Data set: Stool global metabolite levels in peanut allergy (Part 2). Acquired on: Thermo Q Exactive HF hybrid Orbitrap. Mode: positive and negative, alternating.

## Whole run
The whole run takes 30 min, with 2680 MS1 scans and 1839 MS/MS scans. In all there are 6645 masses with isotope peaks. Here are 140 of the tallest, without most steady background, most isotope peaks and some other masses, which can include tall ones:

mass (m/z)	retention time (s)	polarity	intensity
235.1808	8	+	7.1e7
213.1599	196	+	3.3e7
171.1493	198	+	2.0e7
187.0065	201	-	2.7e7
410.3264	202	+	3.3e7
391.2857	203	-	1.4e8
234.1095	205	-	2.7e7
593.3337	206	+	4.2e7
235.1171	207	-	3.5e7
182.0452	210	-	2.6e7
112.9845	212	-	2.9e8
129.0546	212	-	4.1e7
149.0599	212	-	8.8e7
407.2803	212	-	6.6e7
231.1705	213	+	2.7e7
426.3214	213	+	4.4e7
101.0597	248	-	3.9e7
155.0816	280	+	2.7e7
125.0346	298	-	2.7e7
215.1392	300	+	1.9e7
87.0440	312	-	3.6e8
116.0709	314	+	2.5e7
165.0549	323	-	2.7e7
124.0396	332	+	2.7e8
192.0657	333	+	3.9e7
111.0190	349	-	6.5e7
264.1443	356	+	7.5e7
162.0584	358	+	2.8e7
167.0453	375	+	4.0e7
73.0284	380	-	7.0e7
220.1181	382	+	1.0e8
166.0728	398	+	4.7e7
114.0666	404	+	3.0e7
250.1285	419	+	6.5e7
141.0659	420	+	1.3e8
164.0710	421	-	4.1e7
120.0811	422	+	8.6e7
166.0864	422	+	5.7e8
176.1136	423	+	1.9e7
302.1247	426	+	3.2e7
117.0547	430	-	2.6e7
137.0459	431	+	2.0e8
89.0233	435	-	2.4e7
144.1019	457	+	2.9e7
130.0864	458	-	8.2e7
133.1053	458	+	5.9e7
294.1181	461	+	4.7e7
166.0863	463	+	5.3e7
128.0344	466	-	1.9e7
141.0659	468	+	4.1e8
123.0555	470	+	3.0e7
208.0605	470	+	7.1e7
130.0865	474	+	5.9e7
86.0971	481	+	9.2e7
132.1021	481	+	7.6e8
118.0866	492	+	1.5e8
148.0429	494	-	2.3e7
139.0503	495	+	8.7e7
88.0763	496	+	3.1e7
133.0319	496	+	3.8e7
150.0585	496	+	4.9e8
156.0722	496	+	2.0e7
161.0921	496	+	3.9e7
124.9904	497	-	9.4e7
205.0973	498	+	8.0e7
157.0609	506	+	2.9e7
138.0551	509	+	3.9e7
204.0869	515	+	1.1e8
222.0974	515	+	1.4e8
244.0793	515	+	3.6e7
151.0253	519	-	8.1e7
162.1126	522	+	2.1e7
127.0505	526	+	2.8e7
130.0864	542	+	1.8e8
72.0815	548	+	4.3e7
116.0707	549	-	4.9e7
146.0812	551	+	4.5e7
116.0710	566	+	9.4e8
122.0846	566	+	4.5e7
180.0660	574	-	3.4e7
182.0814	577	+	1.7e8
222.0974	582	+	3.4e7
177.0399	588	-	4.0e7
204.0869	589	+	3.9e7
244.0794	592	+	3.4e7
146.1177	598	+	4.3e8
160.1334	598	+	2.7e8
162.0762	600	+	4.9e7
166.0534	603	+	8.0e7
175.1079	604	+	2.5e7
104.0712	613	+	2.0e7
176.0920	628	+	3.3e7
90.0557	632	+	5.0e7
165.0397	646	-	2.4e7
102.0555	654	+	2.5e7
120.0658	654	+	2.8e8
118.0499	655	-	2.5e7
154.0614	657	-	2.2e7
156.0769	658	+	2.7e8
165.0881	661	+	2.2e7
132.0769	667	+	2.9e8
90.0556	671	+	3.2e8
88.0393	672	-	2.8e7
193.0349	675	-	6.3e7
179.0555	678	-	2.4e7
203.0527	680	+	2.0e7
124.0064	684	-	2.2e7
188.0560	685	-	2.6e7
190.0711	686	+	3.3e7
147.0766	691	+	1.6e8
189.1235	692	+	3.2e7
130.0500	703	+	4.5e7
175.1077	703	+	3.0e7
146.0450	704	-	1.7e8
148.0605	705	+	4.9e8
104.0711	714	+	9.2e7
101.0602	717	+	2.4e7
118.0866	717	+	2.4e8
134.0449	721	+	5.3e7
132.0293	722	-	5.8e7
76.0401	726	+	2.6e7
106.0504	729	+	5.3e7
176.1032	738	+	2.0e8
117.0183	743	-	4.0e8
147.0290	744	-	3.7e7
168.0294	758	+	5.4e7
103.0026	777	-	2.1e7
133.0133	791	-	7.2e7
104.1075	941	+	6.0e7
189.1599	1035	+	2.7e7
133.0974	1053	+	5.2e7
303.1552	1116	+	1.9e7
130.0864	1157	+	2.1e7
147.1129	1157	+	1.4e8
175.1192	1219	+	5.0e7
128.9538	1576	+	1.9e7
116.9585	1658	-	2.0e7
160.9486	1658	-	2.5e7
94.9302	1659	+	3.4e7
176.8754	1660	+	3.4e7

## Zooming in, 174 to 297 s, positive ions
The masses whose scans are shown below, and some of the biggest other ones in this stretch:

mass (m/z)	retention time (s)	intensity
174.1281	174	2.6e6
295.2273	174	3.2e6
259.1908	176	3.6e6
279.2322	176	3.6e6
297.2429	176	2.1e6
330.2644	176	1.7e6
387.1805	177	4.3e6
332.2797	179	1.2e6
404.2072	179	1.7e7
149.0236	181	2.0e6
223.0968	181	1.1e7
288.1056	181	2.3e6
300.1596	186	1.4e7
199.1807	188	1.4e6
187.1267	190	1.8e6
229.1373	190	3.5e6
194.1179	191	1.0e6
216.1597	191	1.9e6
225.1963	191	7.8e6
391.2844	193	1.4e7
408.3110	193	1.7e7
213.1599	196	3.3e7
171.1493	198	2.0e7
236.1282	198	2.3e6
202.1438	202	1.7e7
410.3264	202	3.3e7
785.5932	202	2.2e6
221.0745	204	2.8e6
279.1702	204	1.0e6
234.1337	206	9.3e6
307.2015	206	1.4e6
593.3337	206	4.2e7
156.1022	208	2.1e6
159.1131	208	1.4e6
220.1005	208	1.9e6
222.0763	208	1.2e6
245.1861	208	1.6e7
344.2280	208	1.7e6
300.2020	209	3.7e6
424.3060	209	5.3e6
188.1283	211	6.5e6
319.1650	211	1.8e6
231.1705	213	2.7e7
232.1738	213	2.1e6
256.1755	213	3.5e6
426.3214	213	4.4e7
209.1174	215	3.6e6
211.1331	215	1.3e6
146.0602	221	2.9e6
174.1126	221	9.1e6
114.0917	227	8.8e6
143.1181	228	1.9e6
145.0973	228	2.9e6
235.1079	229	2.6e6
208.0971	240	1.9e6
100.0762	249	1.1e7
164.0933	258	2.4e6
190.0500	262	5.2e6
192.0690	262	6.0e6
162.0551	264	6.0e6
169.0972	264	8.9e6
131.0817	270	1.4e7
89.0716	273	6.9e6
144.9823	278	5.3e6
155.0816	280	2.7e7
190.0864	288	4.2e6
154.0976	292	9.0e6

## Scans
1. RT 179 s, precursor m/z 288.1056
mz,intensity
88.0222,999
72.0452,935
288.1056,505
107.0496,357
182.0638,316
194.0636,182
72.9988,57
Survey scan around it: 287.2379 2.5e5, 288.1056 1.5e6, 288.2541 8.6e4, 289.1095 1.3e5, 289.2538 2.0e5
C16H18NO2S+; most likely C16H17NO2S as [M+H]+. No structure assigned. Class: Benzene and substituted derivatives.
Candidates for C16H17NO2S [M+H]+, with the chance of each: CN(C)C(=S)Oc1ccc(Cc2ccccc2O)cc1 (in silico): 20%; not listed: 80%
Assigned peaks: m/z 288.1056 precursor; m/z 194.0636 C10H12NOS+ (C6H6O lost); m/z 182.0638 C9H12NOS+ (C7H6O lost); m/z 107.0496 C7H7O+ (C9H11NOS lost); m/z 88.0222 C3H6NS+; m/z 72.0452 C3H6NO+

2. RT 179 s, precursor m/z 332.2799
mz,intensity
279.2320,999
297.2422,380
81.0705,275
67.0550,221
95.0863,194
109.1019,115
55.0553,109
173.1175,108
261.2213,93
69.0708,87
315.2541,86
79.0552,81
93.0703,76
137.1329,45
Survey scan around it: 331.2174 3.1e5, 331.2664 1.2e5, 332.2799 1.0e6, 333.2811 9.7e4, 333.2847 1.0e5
C18H38NO4+; most likely C18H34O4 as [M+NH4]+. No structure assigned. Class: Fatty Acyls.
Assigned peaks: m/z 315.2541 C18H35O4+ (NH3 lost); m/z 297.2422 C18H33O3+ (H2O + NH3 lost); m/z 279.2320 C18H31O2+ (2 H2O + NH3 lost); m/z 261.2213 C18H29O+; m/z 173.1175 C9H17O3+ (C9H21NO lost); m/z 137.1329 C10H17+; m/z 109.1019 C8H13+; m/z 95.0863 C7H11+; m/z 93.0703 C7H9+; m/z 81.0705 C6H9+; m/z 79.0552 C6H7+; m/z 69.0708 C5H9+; m/z 67.0550 C5H7+; m/z 55.0553 C4H7+

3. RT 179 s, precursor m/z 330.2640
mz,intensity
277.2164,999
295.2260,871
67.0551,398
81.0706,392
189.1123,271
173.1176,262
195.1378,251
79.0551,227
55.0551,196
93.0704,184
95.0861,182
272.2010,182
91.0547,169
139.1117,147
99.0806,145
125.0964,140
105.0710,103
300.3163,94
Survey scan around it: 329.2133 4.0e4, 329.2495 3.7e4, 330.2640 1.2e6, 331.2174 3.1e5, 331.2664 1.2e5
C18H36NO4+; most likely C18H32O4 as [M+NH4]+. No structure assigned.
Assigned peaks: m/z 295.2260 C18H31O3+ (H2O + NH3 lost); m/z 277.2164 C18H29O2+ (2 H2O + NH3 lost); m/z 189.1123 C9H17O4+ (C9H19N lost); m/z 173.1176 C9H17O3+ (C9H19NO lost); m/z 139.1117 C9H15O+ (C9H21NO3 lost); m/z 125.0964 C8H13O+; m/z 105.0710 C8H9+; m/z 99.0806 C6H11O+; m/z 95.0861 C7H11+; m/z 93.0704 C7H9+; m/z 91.0547 C7H7+; m/z 81.0706 C6H9+; m/z 79.0551 C6H7+; m/z 67.0551 C5H7+; m/z 55.0551 C4H7+

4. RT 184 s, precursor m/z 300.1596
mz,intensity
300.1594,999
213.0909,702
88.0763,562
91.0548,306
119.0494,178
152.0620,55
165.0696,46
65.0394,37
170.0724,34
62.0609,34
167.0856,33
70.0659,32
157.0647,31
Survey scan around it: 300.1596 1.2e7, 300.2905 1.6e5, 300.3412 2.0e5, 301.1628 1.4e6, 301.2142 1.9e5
C18H22NO3+; most likely C18H21NO3 as [M+H]+. No structure assigned. Class: Benzene and substituted derivatives.
Assigned peaks: m/z 300.1594 precursor; m/z 213.0909 C14H13O2+ (C4H9NO lost); m/z 167.0856 C13H11+ (C5H11NO3 lost); m/z 165.0696 C13H9+ (C5H13NO3 lost); m/z 157.0647 C11H9O+ (C7H13NO2 lost); m/z 119.0494 C8H7O+ (C10H15NO2 lost); m/z 91.0548 C7H7+; m/z 88.0763 C4H10NO+; m/z 70.0659 C4H8N+; m/z 65.0394 C5H5+; m/z 62.0609 C2H8NO+

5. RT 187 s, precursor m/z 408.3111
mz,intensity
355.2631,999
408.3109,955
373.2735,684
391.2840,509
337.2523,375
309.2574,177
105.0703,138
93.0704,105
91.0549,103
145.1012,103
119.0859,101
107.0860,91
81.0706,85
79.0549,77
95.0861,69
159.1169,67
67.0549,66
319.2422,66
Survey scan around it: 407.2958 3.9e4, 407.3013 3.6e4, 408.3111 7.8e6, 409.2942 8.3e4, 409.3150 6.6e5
C24H42NO4+; most likely C24H38O4 as [M+NH4]+. No structure assigned.
Candidates for C24H38O4 [M+NH4]+, with the chance of each: 7alpha-hydroxy-3-oxo-5beta-cholan-24-oate, CC(CCC(=O)O)C1CCC2C3C(O)CC4CC(=O)CCC4(C)C3CCC12C: 24%; 12alpha-hydroxy-3-oxo-5beta-cholan-24-oate, CC(CCC(=O)O)C1CCC2C3CCC4CC(=O)CCC4(C)C3CC(O)C12C: 22%; CC(CCC(=O)O)C1CCC2C3CC(=O)C4CC(O)CCC4(C)C3CCC12C: 11%; 1alpha-Hydroxy-3-oxo-5beta-cholan-24-oic Acid, CC(CCC(=O)O)C1CCC2C3CCC4CC(=O)CC(O)C4(C)C3CCC12C: 4%; 7-Ketoisodeoxycholic acid, CC(CCC(=O)O)C1CCC2C3C(=O)CC4CCCCC4(C)C3CC(O)C12C: 4%; not listed: 35%
Assigned peaks: m/z 408.3109 precursor; m/z 391.2840 C24H39O4+ (NH3 lost); m/z 373.2735 C24H37O3+ (H2O + NH3 lost); m/z 355.2631 C24H35O2+ (2 H2O + NH3 lost); m/z 337.2523 C24H33O+; m/z 319.2422 C24H31+; m/z 309.2574 C23H33+; m/z 159.1169 C12H15+; m/z 145.1012 C11H13+; m/z 119.0859 C9H11+; m/z 107.0860 C8H11+; m/z 105.0703 C8H9+; m/z 95.0861 C7H11+; m/z 93.0704 C7H9+; m/z 91.0549 C7H7+; m/z 81.0706 C6H9+; m/z 79.0549 C6H7+; m/z 67.0549 C5H7+

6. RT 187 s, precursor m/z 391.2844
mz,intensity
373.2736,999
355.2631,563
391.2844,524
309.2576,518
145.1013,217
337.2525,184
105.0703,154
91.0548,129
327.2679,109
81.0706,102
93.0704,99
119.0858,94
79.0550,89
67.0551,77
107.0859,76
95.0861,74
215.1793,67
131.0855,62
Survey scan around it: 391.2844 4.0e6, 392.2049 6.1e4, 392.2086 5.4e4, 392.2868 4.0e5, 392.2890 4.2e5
Comes out with scan 5, and together they fit one molecule, C24H38O4, as [M+NH4]+ there and [M+H]+ here. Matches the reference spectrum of 12-Ketolithocholic acid. Formula C24H38O4, ion [M+H]+, structure OC(=O)CCC(C)C1CCC2C3CCC4CC(O)CCC4(C)C3CC(=O)C12C.
Assigned peaks: m/z 391.2844 precursor; m/z 373.2736 C24H37O3+ (H2O lost); m/z 355.2631 C24H35O2+ (2 H2O lost); m/z 337.2525 C24H33O+ (3 H2O lost); m/z 327.2679 C23H35O+ (CH2O2 + H2O lost); m/z 309.2576 C23H33+; m/z 215.1793 C16H23+ (C8H16O4 lost); m/z 145.1013 C11H13+; m/z 131.0855 C10H11+; m/z 119.0858 C9H11+; m/z 107.0859 C8H11+; m/z 105.0703 C8H9+; m/z 95.0861 C7H11+; m/z 93.0704 C7H9+; m/z 91.0548 C7H7+; m/z 81.0706 C6H9+; m/z 79.0550 C6H7+

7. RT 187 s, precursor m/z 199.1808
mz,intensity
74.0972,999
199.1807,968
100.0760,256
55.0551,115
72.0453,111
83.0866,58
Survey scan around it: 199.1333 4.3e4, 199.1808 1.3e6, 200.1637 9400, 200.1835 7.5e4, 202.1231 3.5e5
C11H23N2O+; most likely C11H22N2O as [M+H]+. No structure assigned. Class: Organic carbonic acids and derivatives.
Candidates for C11H22N2O [M+H]+, with the chance of each: 3-cyclohexyl-1,1-diethylurea, CCN(CC)C(=O)NC1CCCCC1: 20%; not listed: 80%
Assigned peaks: m/z 199.1807 precursor; m/z 100.0760 C5H10NO+ (C6H13N lost); m/z 83.0866 C6H11+ (C5H12N2O lost); m/z 74.0972 C4H12N+ (C7H11NO lost); m/z 72.0453 C3H6NO+ (C8H17N lost); m/z 55.0551 C4H7+ (C7H16N2O lost)

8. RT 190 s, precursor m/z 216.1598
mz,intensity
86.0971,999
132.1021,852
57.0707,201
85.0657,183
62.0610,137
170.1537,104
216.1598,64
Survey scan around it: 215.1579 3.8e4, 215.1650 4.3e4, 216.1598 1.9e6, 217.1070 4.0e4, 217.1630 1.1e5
C11H22NO3+; most likely C11H21NO3 as [M+H]+. No structure assigned. Class: Carboxylic acids and derivatives.
Candidates for C11H21NO3 [M+H]+, with the chance of each: 4-methyl-2-(3-methylbutanoylamino)pentanoic acid, CC(C)CC(=O)NC(CC(C)C)C(=O)O (in silico): 5%; 4-methyl-2-(2-methylbutanoylamino)pentanoic acid, CCC(C)C(=O)NC(CC(C)C)C(=O)O: 5%; not listed: 90%
Assigned peaks: m/z 216.1598 precursor; m/z 170.1537 C10H20NO+ (CH2O2 lost); m/z 132.1021 C6H14NO2+ (C5H8O lost); m/z 86.0971 C5H12N+ (C6H10O3 lost); m/z 85.0657 C5H9O+ (C6H13NO2 lost); m/z 62.0610 C2H8NO+ (C9H14O2 lost); m/z 57.0707 C4H9+ (C7H13NO3 lost)

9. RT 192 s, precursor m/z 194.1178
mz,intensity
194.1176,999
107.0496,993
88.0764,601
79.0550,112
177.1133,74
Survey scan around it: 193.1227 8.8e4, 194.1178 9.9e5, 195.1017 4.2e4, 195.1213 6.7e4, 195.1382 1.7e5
C11H16NO2+; most likely C11H15NO2 as [M+H]+. No structure assigned.
Candidates for C11H15NO2 [M+H]+, with the chance of each: 2-(morpholin-4-ylmethyl)phenol, Oc1ccccc1CN1CCOCC1: 14%; not listed: 86%
Assigned peaks: m/z 194.1176 precursor; m/z 107.0496 C7H7O+ (C4H9NO lost); m/z 88.0764 C4H10NO+ (C7H6O lost); m/z 79.0550 C6H7+ (C5H9NO2 lost)

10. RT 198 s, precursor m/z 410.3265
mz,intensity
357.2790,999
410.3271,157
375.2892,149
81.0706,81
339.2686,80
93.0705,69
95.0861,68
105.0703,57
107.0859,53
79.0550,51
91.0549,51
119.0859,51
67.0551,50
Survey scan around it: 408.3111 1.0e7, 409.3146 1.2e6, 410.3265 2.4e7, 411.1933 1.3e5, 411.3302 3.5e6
C24H40O4, seen as [M+NH4]+. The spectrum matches ChenoDeoxyCholic acid, CC(CCC(=O)O)C1CCC2C3C(O)CC4CC(O)CCC4(C)C3CCC12C (MSI level 2). The spectrum does not separate it from Deoxycholic acid (CC(CCC(=O)O)C1CCC2C3CCC4CC(O)CCC4(C)C3CC(O)C12C). (Steroids and steroid derivatives).
Assigned peaks: m/z 410.3271 precursor; m/z 375.2892 C24H39O3+ (H2O + NH3 lost); m/z 357.2790 C24H37O2+ (2 H2O + NH3 lost); m/z 339.2686 C24H35O+; m/z 119.0859 C9H11+; m/z 107.0859 C8H11+; m/z 105.0703 C8H9+; m/z 95.0861 C7H11+; m/z 93.0705 C7H9+; m/z 91.0549 C7H7+; m/z 81.0706 C6H9+; m/z 79.0550 C6H7+; m/z 67.0551 C5H7+

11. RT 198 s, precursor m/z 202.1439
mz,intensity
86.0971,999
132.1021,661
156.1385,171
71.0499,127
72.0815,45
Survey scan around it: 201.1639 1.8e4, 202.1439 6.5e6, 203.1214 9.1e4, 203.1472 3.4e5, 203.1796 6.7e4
C10H20NO3+; most likely C10H19NO3 as [M+H]+. No structure assigned. Class: Carboxylic acids and derivatives.
Assigned peaks: m/z 156.1385 C9H18NO+ (CH2O2 lost); m/z 132.1021 C6H14NO2+ (C4H6O lost); m/z 86.0971 C5H12N+ (C5H8O3 lost); m/z 72.0815 C4H10N+ (C6H10O3 lost); m/z 71.0499 C4H7O+ (C6H13NO2 lost)

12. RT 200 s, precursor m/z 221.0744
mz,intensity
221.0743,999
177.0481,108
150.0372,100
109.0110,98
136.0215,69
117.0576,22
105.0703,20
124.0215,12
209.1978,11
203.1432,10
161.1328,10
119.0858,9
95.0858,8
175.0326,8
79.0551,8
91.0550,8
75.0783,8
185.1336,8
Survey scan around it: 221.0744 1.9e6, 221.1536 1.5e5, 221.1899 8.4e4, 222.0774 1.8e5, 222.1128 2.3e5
Tentative: 2-(4-Morpholinyl)benzothiazole (C11H12N2OS, [M+H]+), c1ccc2sc(N3CCOCC3)nc2c1, or a close isomer. Compound class: Benzothiazoles.
Assigned peaks: m/z 221.0743 precursor; m/z 177.0481 C9H9N2S+ (C2H4O lost); m/z 175.0326 C9H7N2S+ (C2H6O lost); m/z 150.0372 C8H8NS+ (C3H5NO lost); m/z 136.0215 C7H6NS+ (C4H7NO lost); m/z 124.0215 C6H6NS+ (C5H7NO lost); m/z 119.0858 C9H11+ (C2H2N2OS lost); m/z 117.0576 C8H7N+•; m/z 109.0110 C6H5S+ (C5H8N2O lost); m/z 105.0703 C8H9+ (C3H4N2OS lost); m/z 91.0550 C7H7+ (C4H6N2OS lost); m/z 79.0551 C6H7+ (C5H6N2OS lost)

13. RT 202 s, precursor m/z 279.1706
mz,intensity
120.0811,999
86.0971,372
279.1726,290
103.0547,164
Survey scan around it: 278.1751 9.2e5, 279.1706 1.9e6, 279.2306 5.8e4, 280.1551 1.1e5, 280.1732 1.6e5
[M+H]+ of H-Leu-Phe-OH (C15H22N2O3); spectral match. CC(C)CC(N)C(=O)NC(Cc1ccccc1)C(=O)O Could also be Phenylalanylisoleucine (CCC(C)C(NC(=O)C(N)Cc1ccccc1)C(=O)O). Compound class: Organic acids and derivatives > Carboxylic acids and derivatives.
Assigned peaks: m/z 279.1726 precursor; m/z 120.0811 C8H10N+ (C7H13NO3 lost); m/z 103.0547 C8H7+ (C7H16N2O3 lost); m/z 86.0971 C5H12N+ (C10H11NO3 lost)

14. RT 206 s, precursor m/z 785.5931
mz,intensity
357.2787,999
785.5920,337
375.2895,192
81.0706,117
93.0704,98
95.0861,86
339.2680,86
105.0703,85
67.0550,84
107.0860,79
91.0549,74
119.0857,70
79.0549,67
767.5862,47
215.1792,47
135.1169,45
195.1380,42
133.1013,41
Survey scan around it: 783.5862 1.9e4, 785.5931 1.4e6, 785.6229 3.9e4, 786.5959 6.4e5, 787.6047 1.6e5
Appears at about the same time as scan 10, and the two masses fit one molecule, C24H40O4, as [M+NH4]+ there and [2M+H]+ here. So this ion is probably C48H81O8+.
Assigned peaks: m/z 785.5920 precursor; m/z 767.5862 C48H79O7+ (H2O lost); m/z 375.2895 C24H39O3+; m/z 357.2787 C24H37O2+; m/z 339.2680 C24H35O+; m/z 215.1792 C16H23+; m/z 195.1380 C12H19O2+; m/z 135.1169 C10H15+; m/z 133.1013 C10H13+; m/z 119.0857 C9H11+; m/z 107.0860 C8H11+; m/z 105.0703 C8H9+; m/z 95.0861 C7H11+; m/z 93.0704 C7H9+; m/z 91.0549 C7H7+; m/z 81.0706 C6H9+; m/z 79.0549 C6H7+; m/z 67.0550 C5H7+

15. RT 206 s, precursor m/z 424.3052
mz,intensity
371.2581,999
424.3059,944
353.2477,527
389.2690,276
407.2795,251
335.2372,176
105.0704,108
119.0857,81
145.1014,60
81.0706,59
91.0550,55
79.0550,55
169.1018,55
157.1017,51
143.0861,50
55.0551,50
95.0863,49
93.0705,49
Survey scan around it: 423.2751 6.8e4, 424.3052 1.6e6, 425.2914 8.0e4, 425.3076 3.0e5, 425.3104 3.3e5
Formula C24H38O5, ion [M+NH4]+. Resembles 3-Dehydrocholic acid (CC(CCC(=O)O)C1CCC2C3C(O)CC4CC(=O)CCC4(C)C3CC(O)C12C) but not peak for peak; possibly an isomer.
Assigned peaks: m/z 424.3059 precursor; m/z 371.2581 C24H35O3+ (2 H2O + NH3 lost); m/z 353.2477 C24H33O2+; m/z 335.2372 C24H31O+; m/z 169.1018 C13H13+; m/z 157.1017 C12H13+; m/z 145.1014 C11H13+; m/z 143.0861 C11H11+; m/z 119.0857 C9H11+; m/z 105.0704 C8H9+; m/z 95.0863 C7H11+; m/z 93.0705 C7H9+; m/z 81.0706 C6H9+; m/z 79.0550 C6H7+; m/z 55.0551 C4H7+

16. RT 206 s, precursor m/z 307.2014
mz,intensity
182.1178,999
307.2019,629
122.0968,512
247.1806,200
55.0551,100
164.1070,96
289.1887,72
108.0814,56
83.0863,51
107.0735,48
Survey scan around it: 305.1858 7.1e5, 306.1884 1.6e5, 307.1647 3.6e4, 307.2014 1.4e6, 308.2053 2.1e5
Ion formula probably C17H27N2O3+.
Assigned peaks: m/z 307.2019 precursor; m/z 247.1806 C15H23N2O+ (C2H4O2 lost); m/z 182.1178 C10H16NO2+ (C7H11NO lost); m/z 164.1070 C10H14NO+ (C7H13NO2 lost); m/z 122.0968 C8H12N+ (C9H15NO3 lost); m/z 108.0814 C7H10N+ (C10H17NO3 lost); m/z 83.0863 C6H11+; m/z 55.0551 C4H7+

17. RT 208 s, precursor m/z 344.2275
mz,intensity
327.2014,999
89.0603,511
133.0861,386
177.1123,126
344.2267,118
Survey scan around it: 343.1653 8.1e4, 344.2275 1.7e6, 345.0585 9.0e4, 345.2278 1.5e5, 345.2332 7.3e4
Best structure, with high confidence: heptaethylene glycol, OCCOCCOCCOCCOCCOCCOCCO (C14H30O8, [M+NH4]+). Class: Organooxygen compounds.
Candidates for C14H30O8 [M+NH4]+, with the chance of each: heptaethylene glycol, OCCOCCOCCOCCOCCOCCOCCO: 93%; not listed: 7%
Assigned peaks: m/z 344.2267 precursor; m/z 327.2014 C14H31O8+ (NH3 lost); m/z 177.1123 C8H17O4+ (*CCOCCOCCOCCO); m/z 133.0861 C6H13O3+ (*CCOCCOCCO); m/z 89.0603 C4H9O2+ (*CCOCCO)

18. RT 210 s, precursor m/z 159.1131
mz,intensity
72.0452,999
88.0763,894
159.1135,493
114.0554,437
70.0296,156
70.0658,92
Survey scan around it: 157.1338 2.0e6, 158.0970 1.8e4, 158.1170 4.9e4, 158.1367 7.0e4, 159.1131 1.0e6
C7H15N2O2+; most likely C7H14N2O2 as [M+H]+. No structure assigned.
Candidates for C7H14N2O2 [M+H]+, with the chance of each: N-ethylmorpholine-4-carboxamide, CCNC(=O)N1CCOCC1: 35%; not listed: 65%
Assigned peaks: m/z 159.1135 precursor; m/z 114.0554 C5H8NO2+ (C2H7N lost); m/z 88.0763 C4H10NO+ (C3H5NO lost); m/z 72.0452 C3H6NO+ (C4H9NO lost); m/z 70.0658 C4H8N+ (C3H7NO2 lost); m/z 70.0296 C3H4NO+ (C4H11NO lost)

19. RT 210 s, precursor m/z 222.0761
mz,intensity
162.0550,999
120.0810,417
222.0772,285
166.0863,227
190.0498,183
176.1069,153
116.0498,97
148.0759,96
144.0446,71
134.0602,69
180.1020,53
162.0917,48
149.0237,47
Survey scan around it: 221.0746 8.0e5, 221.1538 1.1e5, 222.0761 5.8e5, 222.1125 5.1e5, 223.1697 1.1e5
Composition C11H12NO4+; not identified further.
Candidates for C11H11NO4 [M+H]+, with the chance of each: 2-(oxaldehydoylamino)-3-phenylpropanoic acid, O=CC(=O)NC(Cc1ccccc1)C(=O)O: 45%; not listed: 55%
Assigned peaks: m/z 222.0772 precursor; m/z 190.0498 C10H8NO3+ (CH4O lost); m/z 166.0863 C9H12NO2+ (C2O2 lost); m/z 162.0550 C9H8NO2+ (C2H4O2 lost); m/z 149.0237 C8H5O3+ (C3H7NO lost); m/z 148.0759 C9H10NO+ (C2H2O3 lost); m/z 144.0446 C9H6NO+ (C2H6O3 lost); m/z 134.0602 C8H8NO+ (C3H4O3 lost); m/z 120.0810 C8H10N+ (C3H2O4 lost); m/z 116.0498 C8H6N+ (C3H6O4 lost)

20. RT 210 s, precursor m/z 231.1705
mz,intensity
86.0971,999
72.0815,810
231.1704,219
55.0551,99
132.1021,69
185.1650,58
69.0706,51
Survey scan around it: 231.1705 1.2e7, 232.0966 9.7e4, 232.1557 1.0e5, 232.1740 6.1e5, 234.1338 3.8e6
Tentatively ValylIsoleucine, CCC(C)C(NC(=O)C(N)C(C)C)C(=O)O or a related isomer (C11H22N2O3, [M+H]+). Class: Carboxylic acids and derivatives.
Assigned peaks: m/z 231.1704 precursor; m/z 185.1650 C10H21N2O+ (CH2O2 lost); m/z 132.1021 C6H14NO2+ (C5H9NO lost); m/z 86.0971 C5H12N+ (C6H11NO3 lost); m/z 72.0815 C4H10N+ (C7H13NO3 lost); m/z 69.0706 C5H9+ (C6H14N2O3 lost); m/z 55.0551 C4H7+ (C7H16N2O3 lost)

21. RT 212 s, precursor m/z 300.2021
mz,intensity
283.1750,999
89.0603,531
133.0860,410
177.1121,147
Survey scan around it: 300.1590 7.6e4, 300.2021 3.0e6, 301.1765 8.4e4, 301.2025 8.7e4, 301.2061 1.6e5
Best structure, with high confidence: Hexaethylene glycol, OCCOCCOCCOCCOCCOCCO (C12H26O7, [M+NH4]+). Class: Organooxygen compounds.
Candidates for C12H26O7 [M+NH4]+, with the chance of each: Hexaethylene glycol, OCCOCCOCCOCCOCCOCCO: 93%; not listed: 7%
Assigned peaks: m/z 283.1750 C12H27O7+ (NH3 lost); m/z 133.0860 C6H13O3+ (*CCOCCOCCO); m/z 89.0603 C4H9O2+ (*CCOCCO)

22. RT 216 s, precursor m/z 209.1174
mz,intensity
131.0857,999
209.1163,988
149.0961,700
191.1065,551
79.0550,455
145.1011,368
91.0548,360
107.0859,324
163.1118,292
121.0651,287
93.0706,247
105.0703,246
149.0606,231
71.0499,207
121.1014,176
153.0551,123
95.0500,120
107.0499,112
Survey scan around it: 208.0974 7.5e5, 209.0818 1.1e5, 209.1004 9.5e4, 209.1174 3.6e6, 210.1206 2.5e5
Tentatively 12-hydroxyjasmonic acid, O=C(O)CC1CCC(=O)C1CC=CCCO or a related isomer (C12H18O4, [M+H-H2O]+).
Candidates for C12H18O4 [M+H-H2O]+, with the chance of each: 12-hydroxyjasmonic acid, O=C(O)CC1CCC(=O)C1CC=CCCO: 23%; 4'-hydroxyjasmonic acid, CC(O)C=CCC1C(=O)CCC1CC(=O)O: 6%; not listed: 71%
Assigned peaks: m/z 209.1163 precursor; m/z 191.1065 C12H15O2+ (H2O lost); m/z 163.1118 C11H15O+ (CH2O2 lost); m/z 153.0551 C8H9O3+ (C4H8 lost); m/z 149.0961 C10H13O+ (C2H4O2 lost); m/z 149.0606 C9H9O2+ (C3H8O lost); m/z 145.1011 C11H13+ (CH2O2 + H2O lost); m/z 131.0857 C10H11+ (C2H6O3 lost); m/z 121.1014 C9H13+ (C3H4O3 lost); m/z 121.0651 C8H9O+ (C4H8O2 lost); m/z 107.0859 C8H11+ (C4H6O3 lost); m/z 107.0499 C7H7O+ (C5H10O2 lost); m/z 105.0703 C8H9+ (C4H8O3 lost); m/z 95.0500 C6H7O+ (C6H10O2 lost); m/z 93.0706 C7H9+ (C5H8O3 lost); m/z 91.0548 C7H7+ (C5H10O3 lost); m/z 79.0550 C6H7+ (C6H10O3 lost); m/z 71.0499 C4H7O+ (C8H10O2 lost)

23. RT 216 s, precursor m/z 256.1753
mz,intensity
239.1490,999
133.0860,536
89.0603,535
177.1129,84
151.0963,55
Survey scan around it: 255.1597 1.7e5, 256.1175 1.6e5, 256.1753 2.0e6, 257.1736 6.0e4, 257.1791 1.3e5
Best structure, with high confidence: pentaethylene glycol, OCCOCCOCCOCCOCCO (C10H22O6, [M+NH4]+). Class: Organooxygen compounds.
Candidates for C10H22O6 [M+NH4]+, with the chance of each: pentaethylene glycol, OCCOCCOCCOCCOCCO: 90%; not listed: 10%
Assigned peaks: m/z 239.1490 C10H23O6+ (NH3 lost); m/z 177.1129 C8H17O4+ (*CCOCCOCCOCCO); m/z 151.0963 C6H15O4+ (*OCCOCCOCCO); m/z 133.0860 C6H13O3+ (*CCOCCOCCO); m/z 89.0603 C4H9O2+ (*CCOCCO)

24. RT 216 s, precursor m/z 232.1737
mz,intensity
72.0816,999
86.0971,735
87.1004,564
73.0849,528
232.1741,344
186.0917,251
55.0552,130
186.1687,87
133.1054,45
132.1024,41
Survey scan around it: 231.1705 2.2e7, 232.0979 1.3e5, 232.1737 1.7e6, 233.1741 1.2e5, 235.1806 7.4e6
C11H23N2O3+; most likely C11H22N2O3 as [M+H]+. No structure assigned. What was isolated is the M+1 isotope of that ion.

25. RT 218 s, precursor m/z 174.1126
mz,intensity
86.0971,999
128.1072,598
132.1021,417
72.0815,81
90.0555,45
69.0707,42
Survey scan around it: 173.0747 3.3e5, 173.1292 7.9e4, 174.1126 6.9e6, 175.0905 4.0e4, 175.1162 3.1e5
Tentatively N-acetyl-l-leucine, CC(=O)NC(CC(C)C)C(=O)O or a related isomer (C8H15NO3, [M+H]+). Class: Carboxylic acids and derivatives.
Assigned peaks: m/z 132.1021 C6H14NO2+ (C2H2O lost); m/z 128.1072 C7H14NO+ (CH2O2 lost); m/z 90.0555 C3H8NO2+ (C5H8O lost); m/z 86.0971 C5H12N+ (C3H4O3 lost); m/z 72.0815 C4H10N+ (C4H6O3 lost); m/z 69.0707 C5H9+ (C3H7NO3 lost)

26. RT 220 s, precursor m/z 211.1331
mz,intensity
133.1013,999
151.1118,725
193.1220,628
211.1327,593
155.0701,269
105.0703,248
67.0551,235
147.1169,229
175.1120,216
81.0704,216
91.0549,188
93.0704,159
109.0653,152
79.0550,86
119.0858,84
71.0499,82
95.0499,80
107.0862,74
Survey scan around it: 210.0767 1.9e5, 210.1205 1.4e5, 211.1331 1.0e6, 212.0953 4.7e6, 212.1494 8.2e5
Jasmonic acid, C12H18O3, [M+H]+, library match (level 2). SMILES CCC=CCC1C(=O)CCC1CC(=O)O.
Assigned peaks: m/z 211.1327 precursor; m/z 193.1220 C12H17O2+ (H2O lost); m/z 175.1120 C12H15O+ (2 H2O lost); m/z 155.0701 C8H11O3+ (*CC1C(=O)CCC1CC(=O)O); m/z 151.1118 C10H15O+ (*C1CCC(=O)C1CC=CCC); m/z 147.1169 C11H15+ (CH2O2 + H2O lost); m/z 133.1013 C10H13+ (C2H6O3 lost); m/z 119.0858 C9H11+ (C3H8O3 lost); m/z 109.0653 C7H9O+ (C5H10O2 lost); m/z 107.0862 C8H11+ (C4H8O3 lost); m/z 105.0703 C8H9+ (C4H10O3 lost); m/z 93.0704 C7H9+ (C5H10O3 lost); m/z 91.0549 C7H7+ (C5H12O3 lost); m/z 81.0704 C6H9+ (C6H10O3 lost); m/z 79.0550 C6H7+ (C6H12O3 lost)

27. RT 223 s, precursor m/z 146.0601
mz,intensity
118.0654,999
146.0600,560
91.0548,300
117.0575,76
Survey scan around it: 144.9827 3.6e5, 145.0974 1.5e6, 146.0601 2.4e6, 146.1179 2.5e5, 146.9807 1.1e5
Composition C9H8NO+; not identified further.
Assigned peaks: m/z 146.0600 precursor; m/z 118.0654 C8H8N+ (CO lost); m/z 91.0548 C7H7+ (C2HNO lost)

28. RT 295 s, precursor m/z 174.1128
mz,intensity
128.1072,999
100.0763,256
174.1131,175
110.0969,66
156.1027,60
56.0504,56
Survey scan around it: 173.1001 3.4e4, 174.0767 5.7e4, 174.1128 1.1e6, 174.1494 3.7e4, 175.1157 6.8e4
C8H16NO3+; most likely C8H15NO3 as [M+H]+. No structure assigned. Class: Carboxylic acids and derivatives.
Candidates for C8H15NO3 [M+H]+, with the chance of each: 3-methyl-2-(2-oxopropylamino)butanoic acid, CC(=O)CNC(C(=O)O)C(C)C: 44%; 2,6,6-trimethylmorpholine-3-carboxylic acid, CC1OC(C)(C)CNC1C(=O)O: 7%; CC(C=O)NC(C(=O)O)C(C)C: 5%; not listed: 44%
Assigned peaks: m/z 174.1131 precursor; m/z 156.1027 C8H14NO2+ (H2O lost); m/z 128.1072 C7H14NO+ (CH2O2 lost); m/z 110.0969 C7H12N+ (CH2O2 + H2O lost); m/z 100.0763 C5H10NO+ (C3H6O2 lost); m/z 56.0504 C3H6N+ (C5H10O3 lost)

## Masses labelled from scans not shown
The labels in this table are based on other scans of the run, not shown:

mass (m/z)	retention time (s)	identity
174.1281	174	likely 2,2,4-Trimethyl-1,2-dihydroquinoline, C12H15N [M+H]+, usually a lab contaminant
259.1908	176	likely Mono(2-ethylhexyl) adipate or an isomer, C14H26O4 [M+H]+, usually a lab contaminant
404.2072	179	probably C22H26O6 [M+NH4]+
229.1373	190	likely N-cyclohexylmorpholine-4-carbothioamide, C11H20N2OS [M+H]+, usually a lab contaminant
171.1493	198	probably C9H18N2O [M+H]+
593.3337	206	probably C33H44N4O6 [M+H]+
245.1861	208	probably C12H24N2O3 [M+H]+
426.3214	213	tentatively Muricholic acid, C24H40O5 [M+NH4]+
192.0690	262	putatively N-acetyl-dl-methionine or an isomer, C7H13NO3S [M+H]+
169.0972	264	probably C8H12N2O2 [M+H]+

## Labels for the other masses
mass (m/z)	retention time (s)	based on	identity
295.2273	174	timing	probably [M+H-H2O]+ of the molecule that gives 330.2644 (C18H32O4)
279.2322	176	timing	probably [M+H-2H2O]+ of the molecule that gives 332.2797 (C18H34O4)
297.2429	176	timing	probably [M+H-H2O]+ of the molecule that gives 332.2797 (C18H34O4)
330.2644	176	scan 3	probably C18H32O4 [M+NH4]+
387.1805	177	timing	probably [M+H]+ of the molecule that gives 404.2072 (C22H26O6)
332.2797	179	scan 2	probably C18H34O4 [M+NH4]+
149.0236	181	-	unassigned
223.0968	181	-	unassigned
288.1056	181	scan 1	probably C16H17NO2S [M+H]+
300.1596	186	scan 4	probably C18H21NO3 [M+H]+
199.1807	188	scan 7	probably C11H22N2O [M+H]+
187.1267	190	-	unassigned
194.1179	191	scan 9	probably C11H15NO2 [M+H]+
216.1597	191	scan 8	probably C11H21NO3 [M+H]+
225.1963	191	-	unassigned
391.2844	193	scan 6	putatively 12-Ketolithocholic acid, C24H38O4 [M+H]+
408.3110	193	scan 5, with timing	probably [M+NH4]+ of the molecule that gives 391.2844 (putatively 12-Ketolithocholic acid)
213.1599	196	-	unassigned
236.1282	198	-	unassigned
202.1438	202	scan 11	probably C10H19NO3 [M+H]+
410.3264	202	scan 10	putatively ChenoDeoxyCholic acid or an isomer, C24H40O4 [M+NH4]+
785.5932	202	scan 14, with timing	probably [2M+H]+ of the molecule that gives 410.3264 (putatively ChenoDeoxyCholic acid or an isomer)
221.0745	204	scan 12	tentatively 2-(4-Morpholinyl)benzothiazole or an isomer, C11H12N2OS [M+H]+, usually a lab contaminant
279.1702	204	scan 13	putatively H-Leu-Phe-OH or an isomer, C15H22N2O3 [M+H]+
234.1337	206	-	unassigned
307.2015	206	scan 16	tentatively C17H27N2O3+
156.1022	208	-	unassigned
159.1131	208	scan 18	probably C7H14N2O2 [M+H]+
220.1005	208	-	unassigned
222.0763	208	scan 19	C11H12NO4+
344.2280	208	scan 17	heptaethylene glycol, C14H30O8 [M+NH4]+, usually a lab contaminant
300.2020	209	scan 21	Hexaethylene glycol, C12H26O7 [M+NH4]+, usually a lab contaminant
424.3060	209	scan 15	tentatively 3-Dehydrocholic acid or an isomer, C24H38O5 [M+NH4]+
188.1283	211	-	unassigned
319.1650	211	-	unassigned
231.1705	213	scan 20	tentatively ValylIsoleucine or an isomer, C11H22N2O3 [M+H]+
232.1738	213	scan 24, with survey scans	probably an isotope peak of 231.1705
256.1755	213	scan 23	pentaethylene glycol, C10H22O6 [M+NH4]+, usually a lab contaminant
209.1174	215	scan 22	tentatively 12-hydroxyjasmonic acid or an isomer, C12H18O4 [M+H-H2O]+
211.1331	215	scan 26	putatively Jasmonic acid, C12H18O3 [M+H]+
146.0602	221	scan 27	C9H8NO+
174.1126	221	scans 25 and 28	tentatively N-acetyl-l-leucine or an isomer, C8H15NO3 [M+H]+
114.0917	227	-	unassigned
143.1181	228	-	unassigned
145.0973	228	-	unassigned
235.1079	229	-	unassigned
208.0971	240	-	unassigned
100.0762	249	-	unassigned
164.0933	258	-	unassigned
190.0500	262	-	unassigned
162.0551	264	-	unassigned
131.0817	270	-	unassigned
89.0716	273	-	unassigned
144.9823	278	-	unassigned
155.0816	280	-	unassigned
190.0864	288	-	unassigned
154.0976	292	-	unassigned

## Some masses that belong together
- At 176 s, 2 masses probably come from one molecule, C18H32O4: 330.2644 [M+NH4]+ and 295.2273 [M+H-H2O]+.
- At 179 s, 3 masses probably come from one molecule, C18H34O4: 332.2797 [M+NH4]+, 297.2429 [M+H-H2O]+ and 279.2322 [M+H-2H2O]+.
- At 179 s, 2 masses probably come from one molecule, C22H26O6: 404.2072 [M+NH4]+ and 387.1805 [M+H]+.
- At 193 s, 2 masses probably come from one molecule, putatively 12-Ketolithocholic acid (C24H38O4): 391.2844 [M+H]+ and 408.3110 [M+NH4]+.
- At 202 s, 2 masses probably come from one molecule, putatively ChenoDeoxyCholic acid or an isomer (C24H40O4): 410.3264 [M+NH4]+ and 785.5932 [2M+H]+.